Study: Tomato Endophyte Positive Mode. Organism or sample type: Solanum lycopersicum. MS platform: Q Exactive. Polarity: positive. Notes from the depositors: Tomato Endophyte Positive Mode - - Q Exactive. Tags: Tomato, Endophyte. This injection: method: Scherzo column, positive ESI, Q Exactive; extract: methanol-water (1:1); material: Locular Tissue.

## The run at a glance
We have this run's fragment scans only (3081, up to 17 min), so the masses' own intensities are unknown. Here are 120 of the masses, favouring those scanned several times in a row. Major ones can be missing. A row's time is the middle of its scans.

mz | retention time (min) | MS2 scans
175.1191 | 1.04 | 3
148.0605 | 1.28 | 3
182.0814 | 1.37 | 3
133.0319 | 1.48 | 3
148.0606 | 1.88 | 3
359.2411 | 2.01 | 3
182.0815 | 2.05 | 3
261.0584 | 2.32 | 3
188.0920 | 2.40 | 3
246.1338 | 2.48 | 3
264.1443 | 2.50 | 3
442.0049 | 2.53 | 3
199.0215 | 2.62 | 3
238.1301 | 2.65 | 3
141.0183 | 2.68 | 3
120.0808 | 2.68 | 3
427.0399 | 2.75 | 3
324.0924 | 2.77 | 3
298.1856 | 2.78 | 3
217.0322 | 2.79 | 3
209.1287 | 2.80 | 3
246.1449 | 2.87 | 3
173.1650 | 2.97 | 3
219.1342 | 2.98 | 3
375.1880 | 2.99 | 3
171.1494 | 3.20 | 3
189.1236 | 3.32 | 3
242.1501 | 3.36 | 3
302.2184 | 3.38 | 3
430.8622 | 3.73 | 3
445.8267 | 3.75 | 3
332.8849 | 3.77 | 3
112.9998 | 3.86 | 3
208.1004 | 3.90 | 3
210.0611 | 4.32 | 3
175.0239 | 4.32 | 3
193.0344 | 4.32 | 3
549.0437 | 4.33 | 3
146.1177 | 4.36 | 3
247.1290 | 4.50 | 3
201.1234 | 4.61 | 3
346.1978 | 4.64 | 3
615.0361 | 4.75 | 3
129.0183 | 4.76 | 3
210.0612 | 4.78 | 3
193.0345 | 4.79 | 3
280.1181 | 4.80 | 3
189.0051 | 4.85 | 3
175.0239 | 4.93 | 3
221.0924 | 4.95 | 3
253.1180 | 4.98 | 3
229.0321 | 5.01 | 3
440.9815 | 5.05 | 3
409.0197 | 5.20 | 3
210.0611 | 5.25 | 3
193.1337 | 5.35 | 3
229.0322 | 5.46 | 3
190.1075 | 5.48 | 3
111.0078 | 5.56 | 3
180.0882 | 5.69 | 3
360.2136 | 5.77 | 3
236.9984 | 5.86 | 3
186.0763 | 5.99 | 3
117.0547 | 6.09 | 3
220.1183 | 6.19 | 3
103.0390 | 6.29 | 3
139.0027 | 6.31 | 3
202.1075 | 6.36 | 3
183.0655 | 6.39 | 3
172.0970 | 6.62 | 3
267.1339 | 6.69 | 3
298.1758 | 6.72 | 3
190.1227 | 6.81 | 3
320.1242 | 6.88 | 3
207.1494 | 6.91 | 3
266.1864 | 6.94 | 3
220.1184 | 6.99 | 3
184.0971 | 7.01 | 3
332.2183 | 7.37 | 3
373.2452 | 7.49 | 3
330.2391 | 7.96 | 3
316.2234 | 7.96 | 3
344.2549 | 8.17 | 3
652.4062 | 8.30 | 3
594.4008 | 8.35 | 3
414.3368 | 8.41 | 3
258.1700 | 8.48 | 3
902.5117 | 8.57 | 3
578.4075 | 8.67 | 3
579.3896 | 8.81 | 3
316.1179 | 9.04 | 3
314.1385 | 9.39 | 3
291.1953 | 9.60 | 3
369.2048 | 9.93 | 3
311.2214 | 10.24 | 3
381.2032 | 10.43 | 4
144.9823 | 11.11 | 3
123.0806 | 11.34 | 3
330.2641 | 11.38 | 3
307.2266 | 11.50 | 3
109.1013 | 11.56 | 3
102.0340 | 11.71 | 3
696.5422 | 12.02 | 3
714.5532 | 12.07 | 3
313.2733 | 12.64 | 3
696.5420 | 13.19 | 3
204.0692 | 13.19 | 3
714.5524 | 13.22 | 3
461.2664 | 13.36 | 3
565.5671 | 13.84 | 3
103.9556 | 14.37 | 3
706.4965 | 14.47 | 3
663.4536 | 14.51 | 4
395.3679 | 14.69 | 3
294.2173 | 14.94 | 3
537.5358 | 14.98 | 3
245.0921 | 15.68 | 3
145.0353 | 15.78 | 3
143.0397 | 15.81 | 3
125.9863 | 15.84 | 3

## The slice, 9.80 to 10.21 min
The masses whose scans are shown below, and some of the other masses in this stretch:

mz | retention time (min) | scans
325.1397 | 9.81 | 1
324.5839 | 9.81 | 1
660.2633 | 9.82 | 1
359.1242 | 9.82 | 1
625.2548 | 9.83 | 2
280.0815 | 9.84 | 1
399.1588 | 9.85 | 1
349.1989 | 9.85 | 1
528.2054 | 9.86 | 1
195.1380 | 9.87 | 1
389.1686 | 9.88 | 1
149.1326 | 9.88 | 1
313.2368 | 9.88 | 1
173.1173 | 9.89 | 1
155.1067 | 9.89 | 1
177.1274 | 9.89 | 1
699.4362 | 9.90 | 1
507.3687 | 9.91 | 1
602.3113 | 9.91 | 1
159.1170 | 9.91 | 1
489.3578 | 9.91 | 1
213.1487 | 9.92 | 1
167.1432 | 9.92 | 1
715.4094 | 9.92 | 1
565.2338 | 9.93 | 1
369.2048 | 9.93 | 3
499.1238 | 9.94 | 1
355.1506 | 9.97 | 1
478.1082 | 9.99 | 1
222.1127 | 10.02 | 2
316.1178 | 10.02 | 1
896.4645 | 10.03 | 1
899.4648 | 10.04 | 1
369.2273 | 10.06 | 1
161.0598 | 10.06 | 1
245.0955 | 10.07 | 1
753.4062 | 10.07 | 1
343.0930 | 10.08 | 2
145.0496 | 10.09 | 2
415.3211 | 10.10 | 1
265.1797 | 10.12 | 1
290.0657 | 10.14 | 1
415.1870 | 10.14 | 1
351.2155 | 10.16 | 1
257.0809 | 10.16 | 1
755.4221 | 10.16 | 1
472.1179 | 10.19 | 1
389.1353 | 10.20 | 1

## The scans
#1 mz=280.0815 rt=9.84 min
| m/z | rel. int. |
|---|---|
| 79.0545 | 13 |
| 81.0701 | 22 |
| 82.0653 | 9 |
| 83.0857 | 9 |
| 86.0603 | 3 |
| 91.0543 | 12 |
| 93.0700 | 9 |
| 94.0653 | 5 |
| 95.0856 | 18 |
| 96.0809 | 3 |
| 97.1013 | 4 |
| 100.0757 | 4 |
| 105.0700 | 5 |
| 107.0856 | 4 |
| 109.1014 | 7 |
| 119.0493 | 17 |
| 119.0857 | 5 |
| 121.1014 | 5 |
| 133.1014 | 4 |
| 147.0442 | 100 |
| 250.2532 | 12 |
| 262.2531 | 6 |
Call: Ion formula probably C13H14NO6+. Likely class: Carboxylic acids and derivatives.
Peak formulas, by exact mass: 79.0545 C6H7+ | 81.0701 C6H9+ | 82.0653 C5H8N+ | 91.0543 C7H7+ | 93.0700 C7H9+ | 94.0653 C6H8N+ | 95.0856 C7H11+ | 105.0700 C8H9+ | 107.0856 C8H11+ | 119.0493 C8H7O+ | 119.0857 C9H11+ | 147.0442 C9H7O2+

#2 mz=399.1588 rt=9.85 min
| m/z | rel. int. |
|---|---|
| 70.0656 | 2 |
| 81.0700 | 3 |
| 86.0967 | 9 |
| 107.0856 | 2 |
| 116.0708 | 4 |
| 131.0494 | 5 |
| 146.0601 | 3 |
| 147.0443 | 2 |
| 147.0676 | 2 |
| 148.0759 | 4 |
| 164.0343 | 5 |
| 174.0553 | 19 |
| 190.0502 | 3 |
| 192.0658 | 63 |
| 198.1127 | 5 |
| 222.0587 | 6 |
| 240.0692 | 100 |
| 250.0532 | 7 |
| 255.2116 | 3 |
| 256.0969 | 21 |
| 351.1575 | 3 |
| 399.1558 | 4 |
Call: C18H27N2O6S+; most likely C18H26N2O6S as [M+H]+. No structure assigned.
Peak formulas, by exact mass: 86.0967 C5H12N+ | 116.0708 C5H10NO2+ | 131.0494 C9H7O+ | 164.0343 C8H6NO3+ | 174.0553 C10H8NO2+ | 192.0658 C10H10NO3+ | 198.1127 C10H16NO3+ | 222.0587 C11H12NO2S+ | 240.0692 C11H14NO3S+ | 250.0532 C12H12NO3S+ | 256.0969 C15H14NO3+ | 399.1558 C18H27N2O6S+ (precursor)

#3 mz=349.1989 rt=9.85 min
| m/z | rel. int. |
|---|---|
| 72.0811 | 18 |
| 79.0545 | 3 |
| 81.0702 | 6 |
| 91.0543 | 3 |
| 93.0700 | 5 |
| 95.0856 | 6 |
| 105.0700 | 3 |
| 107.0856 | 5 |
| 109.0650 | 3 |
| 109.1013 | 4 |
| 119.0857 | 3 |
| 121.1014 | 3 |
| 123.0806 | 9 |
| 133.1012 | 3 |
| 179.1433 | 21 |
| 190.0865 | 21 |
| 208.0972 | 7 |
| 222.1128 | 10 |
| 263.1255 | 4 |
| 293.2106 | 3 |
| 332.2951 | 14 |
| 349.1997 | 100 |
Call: Ion formula probably C18H30NaO5+. A better scan would help confirm this.
Peak formulas, by exact mass: 79.0545 C6H7+ | 81.0702 C6H9+ | 91.0543 C7H7+ | 93.0700 C7H9+ | 95.0856 C7H11+ | 105.0700 C8H9+ | 107.0856 C8H11+ | 109.0650 C7H9O+ | 109.1013 C8H13+ | 119.0857 C9H11+ | 121.1014 C9H13+ | 123.0806 C8H11O+ | 133.1012 C10H13+ | 179.1433 C12H19O+ | 263.1255 C13H20NaO4+ (loss of C5H10O) | 349.1997 C18H30NaO5+ (precursor)

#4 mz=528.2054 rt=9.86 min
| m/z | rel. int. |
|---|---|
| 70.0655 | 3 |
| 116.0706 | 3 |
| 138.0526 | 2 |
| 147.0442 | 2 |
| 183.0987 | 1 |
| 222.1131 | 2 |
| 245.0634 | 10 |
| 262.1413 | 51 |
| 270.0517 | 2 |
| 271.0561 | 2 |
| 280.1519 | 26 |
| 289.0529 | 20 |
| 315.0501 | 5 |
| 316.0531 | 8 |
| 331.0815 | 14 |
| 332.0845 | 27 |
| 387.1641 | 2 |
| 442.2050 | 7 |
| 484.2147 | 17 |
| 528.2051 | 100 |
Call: Precursor loses CO2 to 484.2147, C3H2O3 to 442.2050. By mass alone: 116.0706 C5H10NO2+, 70.0655 C4H8N+.

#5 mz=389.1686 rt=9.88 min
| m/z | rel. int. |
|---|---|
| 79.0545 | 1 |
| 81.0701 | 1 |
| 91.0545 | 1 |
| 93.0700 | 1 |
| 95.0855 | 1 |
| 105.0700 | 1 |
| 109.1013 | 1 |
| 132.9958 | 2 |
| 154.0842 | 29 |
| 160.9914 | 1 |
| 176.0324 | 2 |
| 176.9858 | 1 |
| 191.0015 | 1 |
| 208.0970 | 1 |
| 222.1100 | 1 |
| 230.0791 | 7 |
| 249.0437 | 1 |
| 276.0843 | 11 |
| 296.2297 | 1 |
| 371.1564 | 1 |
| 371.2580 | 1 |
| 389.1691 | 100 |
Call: C18H26N2NaO6+; most likely C18H26N2O6 as [M+Na]+. No structure assigned. Likely class: Carboxylic acids and derivatives.
Peak formulas, by exact mass: 154.0842 C6H13NNaO2+ | 176.0324 C7H7NNaO3+ | 222.1100 C10H17NNaO3+ | 230.0791 C11H13NNaO3+ | 276.0843 C12H15NNaO5+ | 389.1691 C18H26N2NaO6+ (precursor)

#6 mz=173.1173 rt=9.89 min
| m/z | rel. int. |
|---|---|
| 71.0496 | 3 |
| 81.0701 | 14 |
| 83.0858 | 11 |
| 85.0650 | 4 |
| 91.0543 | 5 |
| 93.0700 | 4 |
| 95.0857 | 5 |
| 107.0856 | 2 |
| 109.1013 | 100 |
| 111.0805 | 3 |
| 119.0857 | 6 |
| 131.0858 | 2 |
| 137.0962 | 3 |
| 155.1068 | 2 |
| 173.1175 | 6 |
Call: Ion formula C9H17O3+; adduct and structure open.
Peak formulas, by exact mass: 81.0701 C6H9+ (loss of C3H8O3) | 83.0858 C6H11+ (loss of C3H6O3) | 91.0543 C7H7+ | 95.0857 C7H11+ (loss of C2H6O3) | 109.1013 C8H13+ (loss of CH2O2 + H2O) | 119.0857 C9H11+ (loss of 3 H2O) | 173.1175 C9H17O3+ (precursor)

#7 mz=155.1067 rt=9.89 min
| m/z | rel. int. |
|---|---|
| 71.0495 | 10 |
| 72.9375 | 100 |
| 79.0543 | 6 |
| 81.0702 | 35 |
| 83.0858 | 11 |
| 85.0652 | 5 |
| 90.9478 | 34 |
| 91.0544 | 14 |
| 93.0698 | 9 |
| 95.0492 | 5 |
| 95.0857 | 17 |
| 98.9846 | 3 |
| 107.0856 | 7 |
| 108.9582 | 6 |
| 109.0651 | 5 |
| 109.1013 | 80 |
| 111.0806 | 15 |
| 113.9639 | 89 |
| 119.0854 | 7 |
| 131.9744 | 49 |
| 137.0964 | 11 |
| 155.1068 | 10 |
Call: C9H15O2+; most likely C9H14O2 as [M+H]+. No structure assigned. Some main peaks are unassigned, so the spectrum may be mixed.

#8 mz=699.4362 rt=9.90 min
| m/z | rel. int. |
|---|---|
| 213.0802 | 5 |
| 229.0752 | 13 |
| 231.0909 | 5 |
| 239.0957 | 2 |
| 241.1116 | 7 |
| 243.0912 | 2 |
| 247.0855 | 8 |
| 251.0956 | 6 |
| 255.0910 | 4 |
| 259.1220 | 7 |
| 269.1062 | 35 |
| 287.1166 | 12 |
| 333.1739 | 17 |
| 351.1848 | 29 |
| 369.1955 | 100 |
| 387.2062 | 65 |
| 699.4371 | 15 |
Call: Ranked ion formulas (unconfirmed): C39H65NaO7P+, score 0.11.

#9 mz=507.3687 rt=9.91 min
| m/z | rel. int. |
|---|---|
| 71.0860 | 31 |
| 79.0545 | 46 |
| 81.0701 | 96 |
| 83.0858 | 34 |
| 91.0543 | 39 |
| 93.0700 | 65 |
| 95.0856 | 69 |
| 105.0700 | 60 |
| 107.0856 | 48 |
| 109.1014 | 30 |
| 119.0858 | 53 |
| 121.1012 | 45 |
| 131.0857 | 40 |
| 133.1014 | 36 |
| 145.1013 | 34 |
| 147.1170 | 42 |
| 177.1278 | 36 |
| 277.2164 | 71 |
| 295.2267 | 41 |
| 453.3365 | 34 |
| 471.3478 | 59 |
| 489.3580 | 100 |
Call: Ion formula C30H51O6+; adduct and structure open.
Peak formulas, by exact mass: 71.0860 C5H11+ | 79.0545 C6H7+ | 81.0701 C6H9+ | 83.0858 C6H11+ | 91.0543 C7H7+ | 93.0700 C7H9+ | 95.0856 C7H11+ | 105.0700 C8H9+ | 107.0856 C8H11+ | 109.1014 C8H13+ | 119.0858 C9H11+ | 121.1012 C9H13+ | 131.0857 C10H11+ | 133.1014 C10H13+ | 145.1013 C11H13+ | 147.1170 C11H15+ | 177.1278 C12H17O+ | 277.2164 C18H29O2+ | 295.2267 C18H31O3+ | 453.3365 C30H45O3+ (loss of 3 H2O) | 471.3478 C30H47O4+ (loss of 2 H2O) | 489.3580 C30H49O5+ (loss of H2O)

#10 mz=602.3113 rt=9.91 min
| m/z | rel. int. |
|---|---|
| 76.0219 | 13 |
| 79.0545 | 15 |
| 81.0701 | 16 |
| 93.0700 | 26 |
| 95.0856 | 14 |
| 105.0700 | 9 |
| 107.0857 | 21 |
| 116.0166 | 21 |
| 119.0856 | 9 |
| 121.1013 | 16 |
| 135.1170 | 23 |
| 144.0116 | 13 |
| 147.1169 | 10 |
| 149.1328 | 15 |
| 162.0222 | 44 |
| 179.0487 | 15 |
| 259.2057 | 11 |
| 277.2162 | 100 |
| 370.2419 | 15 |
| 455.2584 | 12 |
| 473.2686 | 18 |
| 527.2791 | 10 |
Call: C28H48N3O9S+; most likely C28H47N3O9S as [M+H]+. No structure assigned. Likely class: Carboxylic acids and derivatives.
Peak formulas, by exact mass: 76.0219 C2H6NS+ | 79.0545 C6H7+ | 81.0701 C6H9+ | 93.0700 C7H9+ | 95.0856 C7H11+ | 105.0700 C8H9+ | 107.0857 C8H11+ | 116.0166 C4H6NOS+ | 119.0856 C9H11+ | 121.1013 C9H13+ | 135.1170 C10H15+ | 144.0116 C5H6NO2S+ | 147.1169 C11H15+ | 149.1328 C11H17+ | 162.0222 C5H8NO3S+ | 259.2057 C18H27O+ | 277.2162 C18H29O2+ | 370.2419 C20H36NO3S+ | 455.2584 C23H39N2O5S+ | 473.2686 C23H41N2O6S+ | 527.2791 C26H43N2O7S+ (loss of C2H5NO2)

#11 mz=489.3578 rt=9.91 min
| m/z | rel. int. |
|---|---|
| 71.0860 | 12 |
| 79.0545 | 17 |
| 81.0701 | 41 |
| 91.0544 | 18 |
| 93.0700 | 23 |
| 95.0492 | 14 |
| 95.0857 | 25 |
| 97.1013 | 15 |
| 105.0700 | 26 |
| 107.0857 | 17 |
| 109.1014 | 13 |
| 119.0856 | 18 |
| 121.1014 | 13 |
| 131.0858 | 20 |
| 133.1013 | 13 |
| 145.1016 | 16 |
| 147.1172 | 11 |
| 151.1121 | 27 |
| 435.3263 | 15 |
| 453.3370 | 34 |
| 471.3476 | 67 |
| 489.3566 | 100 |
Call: Ion formula C30H49O5+; adduct and structure open.
Peak formulas, by exact mass: 71.0860 C5H11+ | 79.0545 C6H7+ | 81.0701 C6H9+ | 91.0544 C7H7+ | 93.0700 C7H9+ | 95.0492 C6H7O+ | 95.0857 C7H11+ | 97.1013 C7H13+ | 105.0700 C8H9+ | 107.0857 C8H11+ | 109.1014 C8H13+ | 119.0856 C9H11+ | 121.1014 C9H13+ | 131.0858 C10H11+ | 133.1013 C10H13+ | 145.1016 C11H13+ | 147.1172 C11H15+ | 151.1121 C10H15O+ | 435.3263 C30H43O2+ (loss of 3 H2O) | 453.3370 C30H45O3+ (loss of 2 H2O) | 471.3476 C30H47O4+ (loss of H2O) | 489.3566 C30H49O5+ (precursor)

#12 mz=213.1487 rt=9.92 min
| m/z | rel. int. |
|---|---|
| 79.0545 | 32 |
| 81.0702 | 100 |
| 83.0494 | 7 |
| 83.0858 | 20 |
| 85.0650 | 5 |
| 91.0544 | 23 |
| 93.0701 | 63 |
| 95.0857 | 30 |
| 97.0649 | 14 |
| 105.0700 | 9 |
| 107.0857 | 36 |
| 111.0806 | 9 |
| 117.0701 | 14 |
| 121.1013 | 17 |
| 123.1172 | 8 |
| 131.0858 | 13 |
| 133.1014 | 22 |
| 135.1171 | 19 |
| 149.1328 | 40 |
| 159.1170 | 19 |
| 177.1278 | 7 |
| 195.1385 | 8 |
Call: Ion formula C12H21O3+; adduct and structure open.
Peak formulas, by exact mass: 79.0545 C6H7+ | 81.0702 C6H9+ | 83.0494 C5H7O+ | 83.0858 C6H11+ | 85.0650 C5H9O+ | 91.0544 C7H7+ | 93.0701 C7H9+ | 95.0857 C7H11+ | 97.0649 C6H9O+ | 105.0700 C8H9+ | 107.0857 C8H11+ | 111.0806 C7H11O+ | 117.0701 C9H9+ | 121.1013 C9H13+ (loss of C3H8O3) | 123.1172 C9H15+ (loss of C3H6O3) | 131.0858 C10H11+ | 133.1014 C10H13+ | 135.1171 C10H15+ (loss of C2H6O3) | 149.1328 C11H17+ (loss of CH2O2 + H2O) | 159.1170 C12H15+ (loss of 3 H2O) | 177.1278 C12H17O+ (loss of 2 H2O) | 195.1385 C12H19O2+ (loss of H2O)

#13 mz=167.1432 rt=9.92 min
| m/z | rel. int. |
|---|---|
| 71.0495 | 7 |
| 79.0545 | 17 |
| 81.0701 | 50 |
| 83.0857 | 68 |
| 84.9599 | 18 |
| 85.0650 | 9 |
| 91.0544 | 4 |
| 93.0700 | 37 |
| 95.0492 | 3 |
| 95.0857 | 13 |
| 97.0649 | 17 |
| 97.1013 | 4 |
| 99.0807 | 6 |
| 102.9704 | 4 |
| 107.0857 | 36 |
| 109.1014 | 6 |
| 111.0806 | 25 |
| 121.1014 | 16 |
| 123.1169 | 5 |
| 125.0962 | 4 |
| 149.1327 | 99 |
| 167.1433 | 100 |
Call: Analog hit: 10-Hydroxydecanoic acid | O=C(O)CCCCCCCCCO | [M+H-2H2O]+ | delta +14.0157 | +CH2. Ion formula C11H19O+. Suggests one more CH2 (methylated form or homolog). The formula is firmer than the structure.
Peak formulas, by exact mass: 71.0495 C4H7O+ (loss of C7H12) | 79.0545 C6H7+ (loss of C5H12O) | 81.0701 C6H9+ (loss of C5H10O) | 83.0857 C6H11+ (loss of C5H8O) | 85.0650 C5H9O+ (loss of C6H10) | 91.0544 C7H7+ | 93.0700 C7H9+ (loss of C4H10O) | 95.0492 C6H7O+ (loss of C5H12) | 95.0857 C7H11+ (loss of C4H8O) | 97.0649 C6H9O+ (loss of C5H10) | 97.1013 C7H13+ (loss of C4H6O) | 99.0807 C6H11O+ (loss of C5H8) | 107.0857 C8H11+ (loss of C3H8O) | 109.1014 C8H13+ (loss of C3H6O) | 111.0806 C7H11O+ (loss of C4H8) | 121.1014 C9H13+ (loss of C2H6O) | 123.1169 C9H15+ (loss of C2H4O) | 125.0962 C8H13O+ (loss of C3H6) | 149.1327 C11H17+ (loss of H2O) | 167.1433 C11H19O+ (precursor)

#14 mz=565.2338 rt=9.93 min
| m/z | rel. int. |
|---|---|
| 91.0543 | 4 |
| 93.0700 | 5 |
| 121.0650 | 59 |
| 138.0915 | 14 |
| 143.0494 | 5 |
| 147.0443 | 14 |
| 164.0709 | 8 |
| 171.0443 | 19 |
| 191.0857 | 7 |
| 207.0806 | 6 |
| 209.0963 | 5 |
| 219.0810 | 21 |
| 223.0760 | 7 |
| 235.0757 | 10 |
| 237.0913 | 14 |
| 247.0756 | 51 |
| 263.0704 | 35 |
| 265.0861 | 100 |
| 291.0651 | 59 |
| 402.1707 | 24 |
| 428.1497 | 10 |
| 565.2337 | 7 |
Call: Tentatively O=C(C=Cc1ccc2c(c1)C(C(=O)NCCc1ccc(O)cc1)C(c1ccc(O)cc1)O2)NCCc1ccc(O)cc1 (C34H32N2O6, [M+H]+).
Peak formulas, by exact mass: 93.0700 C7H9+ | 121.0650 C8H9O+ | 138.0915 C8H12NO+ | 143.0494 C10H7O+ | 147.0443 C9H7O2+ | 164.0709 C9H10NO2+ | 171.0443 C11H7O2+ | 191.0857 C15H11+ | 207.0806 C15H11O+ | 209.0963 C15H13O+ | 219.0810 C16H11O+ | 223.0760 C15H11O2+ | 235.0757 C16H11O2+ | 237.0913 C16H13O2+ | 247.0756 C17H11O2+ | 263.0704 C17H11O3+ | 265.0861 C17H13O3+ | 291.0651 C18H11O4+ | 402.1707 C25H24NO4+ | 428.1497 C26H22NO5+ | 565.2337 C34H33N2O6+ (precursor)
Structure candidates for C34H32N2O6 [M+H]+, most likely first: 0.69 O=C(C=Cc1ccc2c(c1)C(C(=O)NCCc1ccc(O)cc1)C(c1ccc(O)cc1)O2)NCCc1ccc(O)cc1 | 0.31 something else

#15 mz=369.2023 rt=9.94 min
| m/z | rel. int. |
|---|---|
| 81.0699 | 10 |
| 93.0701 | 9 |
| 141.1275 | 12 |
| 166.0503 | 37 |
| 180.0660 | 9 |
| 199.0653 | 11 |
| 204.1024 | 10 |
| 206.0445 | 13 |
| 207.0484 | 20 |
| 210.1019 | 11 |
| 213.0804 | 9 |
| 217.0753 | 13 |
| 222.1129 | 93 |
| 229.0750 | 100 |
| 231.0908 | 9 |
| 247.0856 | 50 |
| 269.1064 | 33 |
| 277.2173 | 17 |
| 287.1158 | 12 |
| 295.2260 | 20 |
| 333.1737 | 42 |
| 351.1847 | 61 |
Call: By mass alone: 141.1275 C9H17O+, 93.0701 C7H9+, 81.0699 C6H9+.

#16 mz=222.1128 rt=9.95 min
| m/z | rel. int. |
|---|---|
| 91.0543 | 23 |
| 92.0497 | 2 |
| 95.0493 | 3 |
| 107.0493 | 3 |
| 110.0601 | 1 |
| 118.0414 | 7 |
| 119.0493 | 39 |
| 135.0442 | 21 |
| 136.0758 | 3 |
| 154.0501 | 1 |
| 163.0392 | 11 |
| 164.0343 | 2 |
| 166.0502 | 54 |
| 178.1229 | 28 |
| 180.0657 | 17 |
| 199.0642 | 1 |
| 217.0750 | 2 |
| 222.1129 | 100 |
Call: C12H16NO3+; most likely C12H15NO3 as [M+H]+. No structure assigned.
Peak formulas, by exact mass: 91.0543 C7H7+ | 95.0493 C6H7O+ | 107.0493 C7H7O+ | 118.0414 C8H6O+• | 119.0493 C8H7O+ | 135.0442 C8H7O2+ (loss of C4H9NO) | 136.0758 C8H10NO+ (loss of C4H6O2) | 163.0392 C9H7O3+ (loss of C3H9N) | 166.0502 C8H8NO3+ (loss of C4H8) | 178.1229 C11H16NO+ (loss of CO2) | 180.0657 C9H10NO3+ (loss of C3H6) | 222.1129 C12H16NO3+ (precursor)

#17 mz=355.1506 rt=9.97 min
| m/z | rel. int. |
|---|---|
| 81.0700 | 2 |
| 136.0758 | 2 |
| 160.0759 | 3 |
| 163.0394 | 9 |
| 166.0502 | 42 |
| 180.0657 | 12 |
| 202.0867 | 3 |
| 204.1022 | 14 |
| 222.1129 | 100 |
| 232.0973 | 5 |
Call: Ranked ion formulas (unconfirmed): C16H23N2O7+, score 0.62. Top candidate: [M+H]+ of C16H22N2O7. Under C16H23N2O7+: assigned product ions: 232.0973 C13H14NO3+, 222.1129 C12H16NO3+, 204.1022 C12H14NO2+, 180.0657 C9H10NO3+, 166.0502 C8H8NO3+, 163.0394 C9H7O3+.

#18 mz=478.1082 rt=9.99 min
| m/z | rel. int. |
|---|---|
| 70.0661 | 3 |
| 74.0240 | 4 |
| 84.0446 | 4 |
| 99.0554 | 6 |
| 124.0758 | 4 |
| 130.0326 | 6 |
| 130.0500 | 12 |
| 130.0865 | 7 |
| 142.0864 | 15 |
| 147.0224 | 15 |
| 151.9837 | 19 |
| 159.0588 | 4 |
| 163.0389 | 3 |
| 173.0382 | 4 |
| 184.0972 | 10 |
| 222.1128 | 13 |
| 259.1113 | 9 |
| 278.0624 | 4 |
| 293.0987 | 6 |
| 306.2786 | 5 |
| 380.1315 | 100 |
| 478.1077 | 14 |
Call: Precursor loses H3PO4 to 380.1315. By mass alone: 142.0864 C7H12NO2+, 130.0865 C6H12NO2+, 130.0500 C5H8NO3+, 99.0554 C4H7N2O+.

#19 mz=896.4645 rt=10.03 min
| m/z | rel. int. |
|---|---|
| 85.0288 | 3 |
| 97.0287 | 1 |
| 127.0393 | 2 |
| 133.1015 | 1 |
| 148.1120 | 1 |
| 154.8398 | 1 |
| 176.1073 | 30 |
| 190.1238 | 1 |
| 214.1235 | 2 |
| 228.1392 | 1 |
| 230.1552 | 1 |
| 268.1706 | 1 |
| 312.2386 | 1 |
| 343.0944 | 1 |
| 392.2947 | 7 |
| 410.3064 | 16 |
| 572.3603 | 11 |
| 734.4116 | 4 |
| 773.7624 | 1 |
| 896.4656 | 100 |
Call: Precursor loses C6H10O5 to 734.4116, C12H20O10 to 572.3603. By mass alone: 127.0393 C6H7O3+, 85.0288 C4H5O2+.

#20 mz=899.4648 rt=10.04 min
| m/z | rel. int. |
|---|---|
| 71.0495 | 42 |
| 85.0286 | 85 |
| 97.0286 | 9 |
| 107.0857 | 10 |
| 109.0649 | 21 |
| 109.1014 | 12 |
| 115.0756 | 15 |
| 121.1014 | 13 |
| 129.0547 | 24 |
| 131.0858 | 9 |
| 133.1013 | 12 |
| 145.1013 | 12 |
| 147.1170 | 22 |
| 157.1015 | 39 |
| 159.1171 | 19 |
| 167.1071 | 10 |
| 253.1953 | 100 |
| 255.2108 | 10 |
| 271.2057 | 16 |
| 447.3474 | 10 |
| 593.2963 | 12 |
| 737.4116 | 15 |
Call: C45H71O18+; most likely C45H70O18 as [M+H]+. No structure assigned.
Peak formulas, by exact mass: 71.0495 C4H7O+ | 85.0286 C4H5O2+ | 97.0286 C5H5O2+ | 107.0857 C8H11+ | 109.0649 C7H9O+ | 109.1014 C8H13+ | 115.0756 C6H11O2+ | 121.1014 C9H13+ | 129.0547 C6H9O3+ | 131.0858 C10H11+ | 133.1013 C10H13+ | 145.1013 C11H13+ | 147.1170 C11H15+ | 157.1015 C12H13+ | 159.1171 C12H15+ | 167.1071 C10H15O2+ | 253.1953 C19H25+ | 255.2108 C19H27+ | 271.2057 C19H27O+ | 447.3474 C28H47O4+ | 593.2963 C31H45O11+ | 737.4116 C39H61O13+

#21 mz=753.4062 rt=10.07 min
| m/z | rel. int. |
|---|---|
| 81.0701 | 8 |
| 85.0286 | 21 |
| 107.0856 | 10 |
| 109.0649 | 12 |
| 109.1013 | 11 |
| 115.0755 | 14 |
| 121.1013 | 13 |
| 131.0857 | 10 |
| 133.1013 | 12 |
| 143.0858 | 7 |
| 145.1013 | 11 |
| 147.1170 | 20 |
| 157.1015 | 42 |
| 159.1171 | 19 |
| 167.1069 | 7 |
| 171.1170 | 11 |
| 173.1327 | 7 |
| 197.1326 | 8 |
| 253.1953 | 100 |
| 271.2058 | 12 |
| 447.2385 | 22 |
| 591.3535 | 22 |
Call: C39H61O14+; most likely C39H60O14 as [M+H]+. No structure assigned. Likely class: Steroids and steroid derivatives.
Peak formulas, by exact mass: 81.0701 C6H9+ | 85.0286 C4H5O2+ | 107.0856 C8H11+ | 109.0649 C7H9O+ | 109.1013 C8H13+ | 115.0755 C6H11O2+ | 121.1013 C9H13+ | 131.0857 C10H11+ | 133.1013 C10H13+ | 143.0858 C11H11+ | 145.1013 C11H13+ | 147.1170 C11H15+ | 157.1015 C12H13+ | 159.1171 C12H15+ | 167.1069 C10H15O2+ | 171.1170 C13H15+ | 173.1327 C13H17+ | 197.1326 C15H17+ | 253.1953 C19H25+ | 271.2058 C19H27O+ | 447.2385 C25H35O7+ | 591.3535 C33H51O9+

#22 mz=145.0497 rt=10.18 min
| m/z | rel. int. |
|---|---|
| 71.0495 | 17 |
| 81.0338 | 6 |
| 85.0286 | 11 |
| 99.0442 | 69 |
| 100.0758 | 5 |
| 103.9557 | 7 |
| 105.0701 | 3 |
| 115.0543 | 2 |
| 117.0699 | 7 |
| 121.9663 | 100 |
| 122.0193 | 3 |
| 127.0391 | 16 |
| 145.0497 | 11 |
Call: Ion formula C6H9O4+; adduct and structure open.
Peak formulas, by exact mass: 71.0495 C4H7O+ (loss of C2H2O3) | 81.0338 C5H5O+ (loss of CH2O2 + H2O) | 85.0286 C4H5O2+ (loss of C2H4O2) | 99.0442 C5H7O2+ (loss of CH2O2) | 127.0391 C6H7O3+ (loss of H2O) | 145.0497 C6H9O4+ (precursor)

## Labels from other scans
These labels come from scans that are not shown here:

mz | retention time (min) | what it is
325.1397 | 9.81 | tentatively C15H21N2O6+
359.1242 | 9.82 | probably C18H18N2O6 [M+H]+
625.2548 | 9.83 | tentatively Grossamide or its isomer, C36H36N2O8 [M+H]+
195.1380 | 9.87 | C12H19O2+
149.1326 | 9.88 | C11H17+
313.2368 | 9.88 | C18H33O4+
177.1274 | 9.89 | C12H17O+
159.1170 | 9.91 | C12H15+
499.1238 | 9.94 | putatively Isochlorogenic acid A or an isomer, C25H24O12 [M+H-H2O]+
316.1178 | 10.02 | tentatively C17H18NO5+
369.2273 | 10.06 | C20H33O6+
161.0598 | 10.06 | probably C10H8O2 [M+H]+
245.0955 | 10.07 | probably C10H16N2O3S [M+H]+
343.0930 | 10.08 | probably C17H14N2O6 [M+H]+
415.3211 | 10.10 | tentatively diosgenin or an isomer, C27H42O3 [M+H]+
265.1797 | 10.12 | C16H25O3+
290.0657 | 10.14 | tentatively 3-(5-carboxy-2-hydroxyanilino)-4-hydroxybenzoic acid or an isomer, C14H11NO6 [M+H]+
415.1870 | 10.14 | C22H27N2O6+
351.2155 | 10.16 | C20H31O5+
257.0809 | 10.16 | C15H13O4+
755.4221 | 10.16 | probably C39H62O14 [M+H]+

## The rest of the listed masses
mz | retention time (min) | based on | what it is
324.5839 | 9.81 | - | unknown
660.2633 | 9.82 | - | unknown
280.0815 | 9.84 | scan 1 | tentatively C13H14NO6+
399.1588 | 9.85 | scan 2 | probably C18H26N2O6S [M+H]+
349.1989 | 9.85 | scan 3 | tentatively C18H30NaO5+
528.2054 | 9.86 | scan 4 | unknown
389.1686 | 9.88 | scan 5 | probably C18H26N2O6 [M+Na]+
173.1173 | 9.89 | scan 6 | C9H17O3+
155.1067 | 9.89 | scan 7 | probably C9H14O2 [M+H]+ (the spectrum may be mixed)
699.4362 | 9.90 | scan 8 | unknown
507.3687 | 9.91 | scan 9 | C30H51O6+
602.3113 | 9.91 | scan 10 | probably C28H47N3O9S [M+H]+
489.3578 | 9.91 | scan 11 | C30H49O5+
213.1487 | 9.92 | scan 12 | C12H21O3+
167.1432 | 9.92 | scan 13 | C11H19O+
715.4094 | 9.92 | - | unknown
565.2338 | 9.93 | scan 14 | tentatively O=C(C=Cc1ccc2c(c1)C(C(=O)NCCc1ccc(O)cc1)C(c1ccc(O)cc1)O2)NCCc1ccc(O)cc1, C34H32N2O6 [M+H]+
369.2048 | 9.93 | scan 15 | unknown
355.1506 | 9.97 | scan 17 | unknown
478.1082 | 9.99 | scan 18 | unknown
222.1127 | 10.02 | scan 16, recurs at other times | probably C12H15NO3 [M+H]+ (perhaps background, or a peak's tail)
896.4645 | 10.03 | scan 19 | unknown
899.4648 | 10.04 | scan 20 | probably C45H70O18 [M+H]+
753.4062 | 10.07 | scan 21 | probably C39H60O14 [M+H]+
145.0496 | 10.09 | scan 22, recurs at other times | C6H9O4+ (perhaps background, or a peak's tail)
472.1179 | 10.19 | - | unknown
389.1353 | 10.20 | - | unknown